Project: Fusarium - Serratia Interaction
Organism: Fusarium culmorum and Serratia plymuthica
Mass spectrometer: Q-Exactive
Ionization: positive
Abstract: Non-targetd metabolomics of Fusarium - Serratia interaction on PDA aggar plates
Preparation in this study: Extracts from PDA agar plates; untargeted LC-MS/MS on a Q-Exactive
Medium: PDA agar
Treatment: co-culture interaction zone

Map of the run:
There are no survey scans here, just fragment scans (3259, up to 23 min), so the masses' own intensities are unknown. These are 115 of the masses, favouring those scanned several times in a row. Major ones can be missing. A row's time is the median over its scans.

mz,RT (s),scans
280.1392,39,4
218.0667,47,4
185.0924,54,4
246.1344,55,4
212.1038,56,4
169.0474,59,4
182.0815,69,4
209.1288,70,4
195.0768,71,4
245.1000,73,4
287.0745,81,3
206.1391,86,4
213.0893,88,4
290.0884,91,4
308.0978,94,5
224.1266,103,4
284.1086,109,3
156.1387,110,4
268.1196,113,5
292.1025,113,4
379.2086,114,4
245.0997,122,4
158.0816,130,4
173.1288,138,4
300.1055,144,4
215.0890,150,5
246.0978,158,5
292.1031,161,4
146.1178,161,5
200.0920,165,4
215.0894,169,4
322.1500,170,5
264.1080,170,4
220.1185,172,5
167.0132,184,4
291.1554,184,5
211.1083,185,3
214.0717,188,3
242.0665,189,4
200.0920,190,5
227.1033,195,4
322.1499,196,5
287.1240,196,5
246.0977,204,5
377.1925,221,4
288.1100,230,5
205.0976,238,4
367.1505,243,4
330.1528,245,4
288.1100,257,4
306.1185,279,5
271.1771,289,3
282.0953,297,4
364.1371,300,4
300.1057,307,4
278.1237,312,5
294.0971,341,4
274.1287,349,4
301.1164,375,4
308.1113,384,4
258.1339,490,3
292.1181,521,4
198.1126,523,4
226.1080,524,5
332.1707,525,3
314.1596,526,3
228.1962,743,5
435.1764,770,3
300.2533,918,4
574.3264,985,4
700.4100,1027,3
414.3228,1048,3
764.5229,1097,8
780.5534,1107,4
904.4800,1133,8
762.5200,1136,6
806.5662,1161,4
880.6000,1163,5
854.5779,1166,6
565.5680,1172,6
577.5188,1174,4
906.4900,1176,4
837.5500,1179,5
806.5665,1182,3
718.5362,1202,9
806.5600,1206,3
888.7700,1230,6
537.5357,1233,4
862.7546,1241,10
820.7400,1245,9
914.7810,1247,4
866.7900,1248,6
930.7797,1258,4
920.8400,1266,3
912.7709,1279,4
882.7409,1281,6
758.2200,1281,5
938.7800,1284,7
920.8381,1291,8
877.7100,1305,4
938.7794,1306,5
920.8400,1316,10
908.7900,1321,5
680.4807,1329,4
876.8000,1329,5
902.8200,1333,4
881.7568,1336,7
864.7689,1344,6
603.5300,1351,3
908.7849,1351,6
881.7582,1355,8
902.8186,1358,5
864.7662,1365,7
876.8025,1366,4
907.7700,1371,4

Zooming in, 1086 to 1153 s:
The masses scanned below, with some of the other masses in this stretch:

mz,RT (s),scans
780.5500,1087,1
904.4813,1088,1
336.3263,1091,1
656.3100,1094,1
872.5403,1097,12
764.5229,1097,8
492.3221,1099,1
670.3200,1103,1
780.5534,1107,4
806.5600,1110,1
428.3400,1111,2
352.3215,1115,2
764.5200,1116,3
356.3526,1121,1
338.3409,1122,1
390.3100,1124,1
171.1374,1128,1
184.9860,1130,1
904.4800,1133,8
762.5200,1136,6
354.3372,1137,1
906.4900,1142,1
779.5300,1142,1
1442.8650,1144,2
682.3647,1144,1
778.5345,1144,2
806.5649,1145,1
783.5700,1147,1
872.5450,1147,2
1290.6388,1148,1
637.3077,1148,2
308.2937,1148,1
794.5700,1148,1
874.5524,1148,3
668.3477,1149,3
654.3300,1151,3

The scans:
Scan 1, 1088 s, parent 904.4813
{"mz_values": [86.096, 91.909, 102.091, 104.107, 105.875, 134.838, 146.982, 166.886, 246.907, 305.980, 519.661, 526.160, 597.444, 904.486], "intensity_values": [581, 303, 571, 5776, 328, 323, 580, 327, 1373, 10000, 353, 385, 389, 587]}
Small ions: 104.107 C5H14NO+, 86.096 C5H12N+.

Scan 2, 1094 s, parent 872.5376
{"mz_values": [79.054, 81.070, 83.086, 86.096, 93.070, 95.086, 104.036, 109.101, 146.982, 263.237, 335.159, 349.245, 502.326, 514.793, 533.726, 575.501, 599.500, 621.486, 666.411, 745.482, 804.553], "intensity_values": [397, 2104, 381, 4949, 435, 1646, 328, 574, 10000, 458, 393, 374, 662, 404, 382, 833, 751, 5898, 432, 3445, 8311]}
Small ions: 109.101 C8H13+, 95.086 C7H11+, 86.096 C5H12N+, 81.070 C6H9+.

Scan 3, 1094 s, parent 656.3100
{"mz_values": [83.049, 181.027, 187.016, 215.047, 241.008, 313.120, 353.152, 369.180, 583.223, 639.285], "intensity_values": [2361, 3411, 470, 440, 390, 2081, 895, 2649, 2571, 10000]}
Neutral losses: NH3 to 639.285. Formula candidates: C38H43FN3O6+, score 0.11.

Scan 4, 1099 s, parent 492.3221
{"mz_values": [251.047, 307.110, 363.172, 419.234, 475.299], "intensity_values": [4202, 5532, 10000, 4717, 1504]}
[M+NH4]+ of C28H43O4P; best candidate, uncertain: bis(2,4-ditert-butylphenyl) hydrogen phosphate, CC(C)(C)c1ccc(OP(=O)(O)Oc2ccc(C(C)(C)C)cc2C(C)(C)C)c(C(C)(C)C)c1.
Assigned peaks:
251.047 = C12H12O4P+
307.110 = C16H20O4P+
363.172 = C20H28O4P+
419.234 = C24H36O4P+ loss of C4H11N
475.299 = C28H44O4P+ loss of NH3
Chance of each structure for C28H43O4P [M+NH4]+:
bis(2,4-ditert-butylphenyl) hydrogen phosphate, CC(C)(C)c1ccc(OP(=O)(O)Oc2ccc(C(C)(C)C)cc2C(C)(C)C)c(C(C)(C)C)c1, p=0.64
bis(2,6-ditert-butylphenyl) hydrogen phosphate, CC(C)(C)c1cccc(C(C)(C)C)c1OP(=O)(O)Oc1c(C(C)(C)C)cccc1C(C)(C)C, p=0.04
bis(3,5-ditert-butylphenyl) hydrogen phosphate, CC(C)(C)c1cc(OP(=O)(O)Oc2cc(C(C)(C)C)cc(C(C)(C)C)c2)cc(C(C)(C)C)c1, p=0.03
not listed, p=0.29

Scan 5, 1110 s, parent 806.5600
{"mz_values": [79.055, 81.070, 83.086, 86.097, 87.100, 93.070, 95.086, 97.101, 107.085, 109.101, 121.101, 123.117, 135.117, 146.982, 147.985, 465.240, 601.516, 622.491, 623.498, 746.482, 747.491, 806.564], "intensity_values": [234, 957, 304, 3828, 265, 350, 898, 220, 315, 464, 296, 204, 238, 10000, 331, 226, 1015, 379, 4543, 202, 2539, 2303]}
A weak lead: PC 36:4, C44H80NO8P, [M+Na]+. What was isolated is the M+2 isotope of that ion.

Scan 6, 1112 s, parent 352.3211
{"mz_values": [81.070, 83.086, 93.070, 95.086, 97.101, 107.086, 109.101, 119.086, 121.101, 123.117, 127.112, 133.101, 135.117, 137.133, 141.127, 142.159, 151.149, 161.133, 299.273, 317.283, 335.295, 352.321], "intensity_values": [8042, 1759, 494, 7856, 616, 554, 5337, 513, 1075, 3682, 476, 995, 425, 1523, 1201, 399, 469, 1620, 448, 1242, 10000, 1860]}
A weak lead: FA 22:3, C22H38O2, [M+NH4]+.
Assigned peaks:
81.070 = C6H9+
83.086 = C6H11+
93.070 = C7H9+
95.086 = C7H11+
97.101 = C7H13+
107.086 = C8H11+
109.101 = C8H13+
119.086 = C9H11+
121.101 = C9H13+
123.117 = C9H15+
127.112 = C8H15O+
133.101 = C10H13+
135.117 = C10H15+
137.133 = C10H17+
141.127 = C9H17O+
151.149 = C11H19+
161.133 = C12H17+
299.273 = C22H35+ loss of 2 H2O + NH3
317.283 = C22H37O+ loss of H2O + NH3
335.295 = C22H39O2+ loss of NH3
352.321 = precursor

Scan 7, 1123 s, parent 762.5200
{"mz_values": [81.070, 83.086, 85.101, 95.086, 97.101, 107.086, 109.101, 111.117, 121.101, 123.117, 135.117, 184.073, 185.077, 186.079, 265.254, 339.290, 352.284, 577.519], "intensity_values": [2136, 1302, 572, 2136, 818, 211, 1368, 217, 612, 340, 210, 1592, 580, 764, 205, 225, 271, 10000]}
Small ions: 121.101 C9H13+, 109.101 C8H13+, 97.101 C7H13+, 95.086 C7H11+, 85.101 C6H13+, 83.086 C6H11+, 81.070 C6H9+.

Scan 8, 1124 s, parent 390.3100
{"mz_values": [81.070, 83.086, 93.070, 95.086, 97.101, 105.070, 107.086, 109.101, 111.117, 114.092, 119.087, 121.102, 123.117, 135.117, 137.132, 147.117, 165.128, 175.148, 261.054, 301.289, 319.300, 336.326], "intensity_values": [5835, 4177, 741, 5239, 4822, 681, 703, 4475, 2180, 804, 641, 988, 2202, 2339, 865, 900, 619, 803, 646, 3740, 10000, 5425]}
Small ions: 147.117 C11H15+, 137.132 C10H17+, 135.117 C10H15+, 123.117 C9H15+, 121.102 C9H13+, 119.087 C9H11+, 111.117 C8H15+, 109.101 C8H13+, 107.086 C8H11+, 105.070 C8H9+, 97.101 C7H13+, 95.086 C7H11+, 93.070 C7H9+, 83.086 C6H11+, 81.070 C6H9+.

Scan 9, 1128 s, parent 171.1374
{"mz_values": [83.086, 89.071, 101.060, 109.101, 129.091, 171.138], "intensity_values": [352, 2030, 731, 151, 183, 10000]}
C10H19O2+; most likely C10H18O2 as [M+H]+. No structure assigned.

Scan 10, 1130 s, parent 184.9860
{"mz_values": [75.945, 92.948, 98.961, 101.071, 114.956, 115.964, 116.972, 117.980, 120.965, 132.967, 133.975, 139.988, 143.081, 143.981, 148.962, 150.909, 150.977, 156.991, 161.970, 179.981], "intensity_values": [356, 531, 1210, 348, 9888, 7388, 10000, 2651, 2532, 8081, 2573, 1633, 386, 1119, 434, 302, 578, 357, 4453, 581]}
Likely inorganic or metal-containing ion.

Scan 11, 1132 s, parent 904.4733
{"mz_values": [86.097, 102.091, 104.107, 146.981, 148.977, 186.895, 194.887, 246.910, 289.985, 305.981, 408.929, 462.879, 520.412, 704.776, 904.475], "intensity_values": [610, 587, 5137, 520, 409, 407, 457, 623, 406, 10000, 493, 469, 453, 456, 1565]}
Small ions: 104.107 C5H14NO+, 86.097 C5H12N+.

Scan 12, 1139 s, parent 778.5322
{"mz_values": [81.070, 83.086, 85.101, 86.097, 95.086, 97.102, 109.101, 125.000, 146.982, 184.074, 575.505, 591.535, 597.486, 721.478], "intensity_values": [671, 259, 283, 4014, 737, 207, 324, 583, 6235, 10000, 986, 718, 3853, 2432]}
Tentative composition C42H78NNaO8P+. This scan alone may not settle the call.
Assigned peaks:
81.070 = C6H9+
86.097 = C5H12N+
95.086 = C7H11+
146.982 = C2H5NaO4P+
721.478 = C39H71NaO8P+ loss of C3H7N

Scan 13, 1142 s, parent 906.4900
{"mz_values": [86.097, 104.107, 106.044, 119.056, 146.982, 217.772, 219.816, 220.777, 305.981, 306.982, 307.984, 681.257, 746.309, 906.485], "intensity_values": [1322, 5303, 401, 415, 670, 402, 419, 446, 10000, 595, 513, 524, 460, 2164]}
Small ions: 104.107 C5H14NO+, 86.097 C5H12N+.

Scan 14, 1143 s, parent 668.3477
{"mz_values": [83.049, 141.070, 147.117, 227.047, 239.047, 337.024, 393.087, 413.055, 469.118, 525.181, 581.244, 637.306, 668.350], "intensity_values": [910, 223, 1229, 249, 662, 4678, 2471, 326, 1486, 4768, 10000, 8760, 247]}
Neutral losses: CH5N to 637.306. Small ions: 147.117 C11H15+.

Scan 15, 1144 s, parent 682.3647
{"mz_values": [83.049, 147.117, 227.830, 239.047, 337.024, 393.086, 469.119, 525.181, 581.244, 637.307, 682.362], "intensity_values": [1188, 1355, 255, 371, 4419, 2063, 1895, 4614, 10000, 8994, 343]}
Neutral losses: C2H7N to 637.307. Small ions: 147.117 C11H15+.

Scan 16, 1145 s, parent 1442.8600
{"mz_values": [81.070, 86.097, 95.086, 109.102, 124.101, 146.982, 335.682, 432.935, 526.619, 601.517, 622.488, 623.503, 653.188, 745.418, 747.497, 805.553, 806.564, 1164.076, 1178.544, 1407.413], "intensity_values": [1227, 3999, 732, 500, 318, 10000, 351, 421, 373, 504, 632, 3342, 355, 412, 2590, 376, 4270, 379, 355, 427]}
Small ions: 109.102 C8H13+, 95.086 C7H11+, 86.097 C5H12N+, 81.070 C6H9+.

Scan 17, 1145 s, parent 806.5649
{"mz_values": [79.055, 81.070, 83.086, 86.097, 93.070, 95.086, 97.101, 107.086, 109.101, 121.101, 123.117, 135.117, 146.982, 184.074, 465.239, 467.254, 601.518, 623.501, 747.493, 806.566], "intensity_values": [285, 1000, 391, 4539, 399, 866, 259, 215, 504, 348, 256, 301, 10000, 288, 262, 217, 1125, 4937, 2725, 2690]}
C44H82NNaO8P+; most likely C44H82NO8P as [M+Na]+. No structure assigned. Likely class: Glycerophospholipids.
Assigned peaks:
81.070 = C6H9+
86.097 = C5H12N+
95.086 = C7H11+
109.101 = C8H13+
146.982 = C2H5NaO4P+
747.493 = C41H73NaO8P+ loss of C3H9N
806.566 = precursor

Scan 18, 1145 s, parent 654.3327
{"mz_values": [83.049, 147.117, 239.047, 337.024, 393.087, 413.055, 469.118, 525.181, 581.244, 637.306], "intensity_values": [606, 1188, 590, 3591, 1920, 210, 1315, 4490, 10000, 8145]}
[M+NH4]+ of C33H50O8P2; best candidate, uncertain: CC(C)(C)c1ccc(OP2(=O)OCC3(CO2)COP(=O)(Oc2ccc(C(C)(C)C)cc2C(C)(C)C)OC3)c(C(C)(C)C)c1.
Assigned peaks:
83.049 = C5H7O+
147.117 = C11H15+
239.047 = C11H12O4P+
337.024 = C11H15O8P2+
393.087 = C15H23O8P2+
469.118 = C21H27O8P2+
525.181 = C25H35O8P2+
581.244 = C29H43O8P2+ loss of C4H11N
637.306 = C33H51O8P2+ loss of NH3
Chance of each structure for C33H50O8P2 [M+NH4]+:
CC(C)(C)c1ccc(OP2(=O)OCC3(CO2)COP(=O)(Oc2ccc(C(C)(C)C)cc2C(C)(C)C)OC3)c(C(C)(C)C)c1, p=0.66
not listed, p=0.34

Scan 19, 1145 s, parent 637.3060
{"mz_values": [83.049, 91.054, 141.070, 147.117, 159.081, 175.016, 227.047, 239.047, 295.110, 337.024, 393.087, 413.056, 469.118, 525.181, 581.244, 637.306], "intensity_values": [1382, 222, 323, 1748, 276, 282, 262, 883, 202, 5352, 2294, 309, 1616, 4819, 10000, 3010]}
Comes out with scan 18, and the two masses fit one molecule, C33H50O8P2, as [M+NH4]+ there and [M+H]+ here. The ion is then C33H51O8P2+.
Assigned peaks:
83.049 = C5H7O+
147.117 = C11H15+
239.047 = C11H12O4P+
337.024 = C11H15O8P2+
393.087 = C15H23O8P2+
469.118 = C21H27O8P2+
525.181 = C25H35O8P2+
581.244 = C29H43O8P2+ loss of C4H8
637.306 = precursor

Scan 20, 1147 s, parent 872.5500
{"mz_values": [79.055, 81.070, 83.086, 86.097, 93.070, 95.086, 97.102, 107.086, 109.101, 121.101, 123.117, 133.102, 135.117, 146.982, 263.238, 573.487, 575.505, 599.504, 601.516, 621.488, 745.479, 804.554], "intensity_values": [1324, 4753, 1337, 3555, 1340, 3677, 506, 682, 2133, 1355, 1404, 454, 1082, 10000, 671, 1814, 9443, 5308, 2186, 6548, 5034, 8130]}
Small ions: 135.117 C10H15+, 123.117 C9H15+, 121.101 C9H13+, 109.101 C8H13+, 107.086 C8H11+, 97.102 C7H13+, 95.086 C7H11+, 93.070 C7H9+, 86.097 C5H12N+, 83.086 C6H11+, 81.070 C6H9+, 79.055 C6H7+.

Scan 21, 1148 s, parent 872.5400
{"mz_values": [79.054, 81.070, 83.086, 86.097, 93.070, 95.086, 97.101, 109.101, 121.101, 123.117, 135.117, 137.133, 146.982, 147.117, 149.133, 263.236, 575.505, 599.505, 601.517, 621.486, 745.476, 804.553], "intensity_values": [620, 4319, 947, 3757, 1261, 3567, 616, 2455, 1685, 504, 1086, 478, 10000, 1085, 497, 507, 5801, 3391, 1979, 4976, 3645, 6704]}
Small ions: 147.117 C11H15+, 135.117 C10H15+, 123.117 C9H15+, 121.101 C9H13+, 109.101 C8H13+, 97.101 C7H13+, 95.086 C7H11+, 93.070 C7H9+, 86.097 C5H12N+, 83.086 C6H11+, 81.070 C6H9+, 79.054 C6H7+.

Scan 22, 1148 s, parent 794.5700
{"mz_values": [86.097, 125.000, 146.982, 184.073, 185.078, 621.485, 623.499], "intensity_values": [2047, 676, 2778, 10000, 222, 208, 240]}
Tentative composition C45H81NO8P+.
Assigned peaks:
86.097 = C5H12N+
125.000 = C2H6O4P+
184.073 = C5H15NO4P+

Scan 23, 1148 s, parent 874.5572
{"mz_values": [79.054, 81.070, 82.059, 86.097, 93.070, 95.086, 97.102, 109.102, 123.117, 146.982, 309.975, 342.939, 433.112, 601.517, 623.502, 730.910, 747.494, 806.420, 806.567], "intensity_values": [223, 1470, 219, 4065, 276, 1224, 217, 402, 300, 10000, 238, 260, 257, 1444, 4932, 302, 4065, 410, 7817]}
Small ions: 95.086 C7H11+, 86.097 C5H12N+, 81.070 C6H9+.

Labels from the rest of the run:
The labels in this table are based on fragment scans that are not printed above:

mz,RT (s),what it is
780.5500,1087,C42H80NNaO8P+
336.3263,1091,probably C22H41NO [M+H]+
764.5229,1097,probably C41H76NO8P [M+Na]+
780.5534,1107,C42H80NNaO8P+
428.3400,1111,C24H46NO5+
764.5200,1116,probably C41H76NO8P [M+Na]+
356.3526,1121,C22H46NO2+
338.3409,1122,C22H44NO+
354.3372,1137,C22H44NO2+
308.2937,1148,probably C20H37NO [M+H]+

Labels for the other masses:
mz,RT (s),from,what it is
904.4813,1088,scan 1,unknown
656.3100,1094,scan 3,unknown
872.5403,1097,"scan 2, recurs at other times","unknown (perhaps background, or a peak's tail)"
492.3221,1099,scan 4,"tentatively bis(2,4-ditert-butylphenyl) hydrogen phosphate, C28H43O4P [M+NH4]+, usually a lab contaminant"
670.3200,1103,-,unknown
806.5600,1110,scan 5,perhaps an isotope peak of C44H80NNaO8P+
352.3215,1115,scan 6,"tentatively FA 22:3, C22H38O2 [M+NH4]+"
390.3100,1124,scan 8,unknown
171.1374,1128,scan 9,probably C10H18O2 [M+H]+
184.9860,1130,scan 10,probably an inorganic or metal-containing ion
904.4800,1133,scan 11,unknown
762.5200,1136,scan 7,unknown
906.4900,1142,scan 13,unknown
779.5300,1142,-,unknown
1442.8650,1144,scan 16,unknown
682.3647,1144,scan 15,unknown
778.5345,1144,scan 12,tentatively C42H78NNaO8P+
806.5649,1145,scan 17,probably C44H82NO8P [M+Na]+
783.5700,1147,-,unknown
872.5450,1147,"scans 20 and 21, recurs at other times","unknown (perhaps background, or a peak's tail)"
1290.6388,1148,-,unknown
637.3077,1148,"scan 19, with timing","probably [M+H]+ of the molecule that gives 654.3300 (C33H50O8P2), usually a lab contaminant"
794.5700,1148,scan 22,tentatively C45H81NO8P+
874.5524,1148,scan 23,unknown
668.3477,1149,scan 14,unknown
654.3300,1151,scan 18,"tentatively CC(C)(C)c1ccc(OP2(=O)OCC3(CO2)COP(=O)(Oc2ccc(C(C)(C)C)cc2C(C)(C)C)OC3)c(C(C)(C)C)c1, C33H50O8P2 [M+NH4]+, usually a lab contaminant"

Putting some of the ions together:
- At 1151 s, 2 masses probably come from one molecule, tentatively CC(C)(C)c1ccc(OP2(=O)OCC3(CO2)COP(=O)(Oc2ccc(C(C)(C)C)cc2C(C)(C)C)OC3)c(C(C)(C)C)c1 (C33H50O8P2), usually a lab contaminant: 654.3300 [M+NH4]+ and 637.3077 [M+H]+.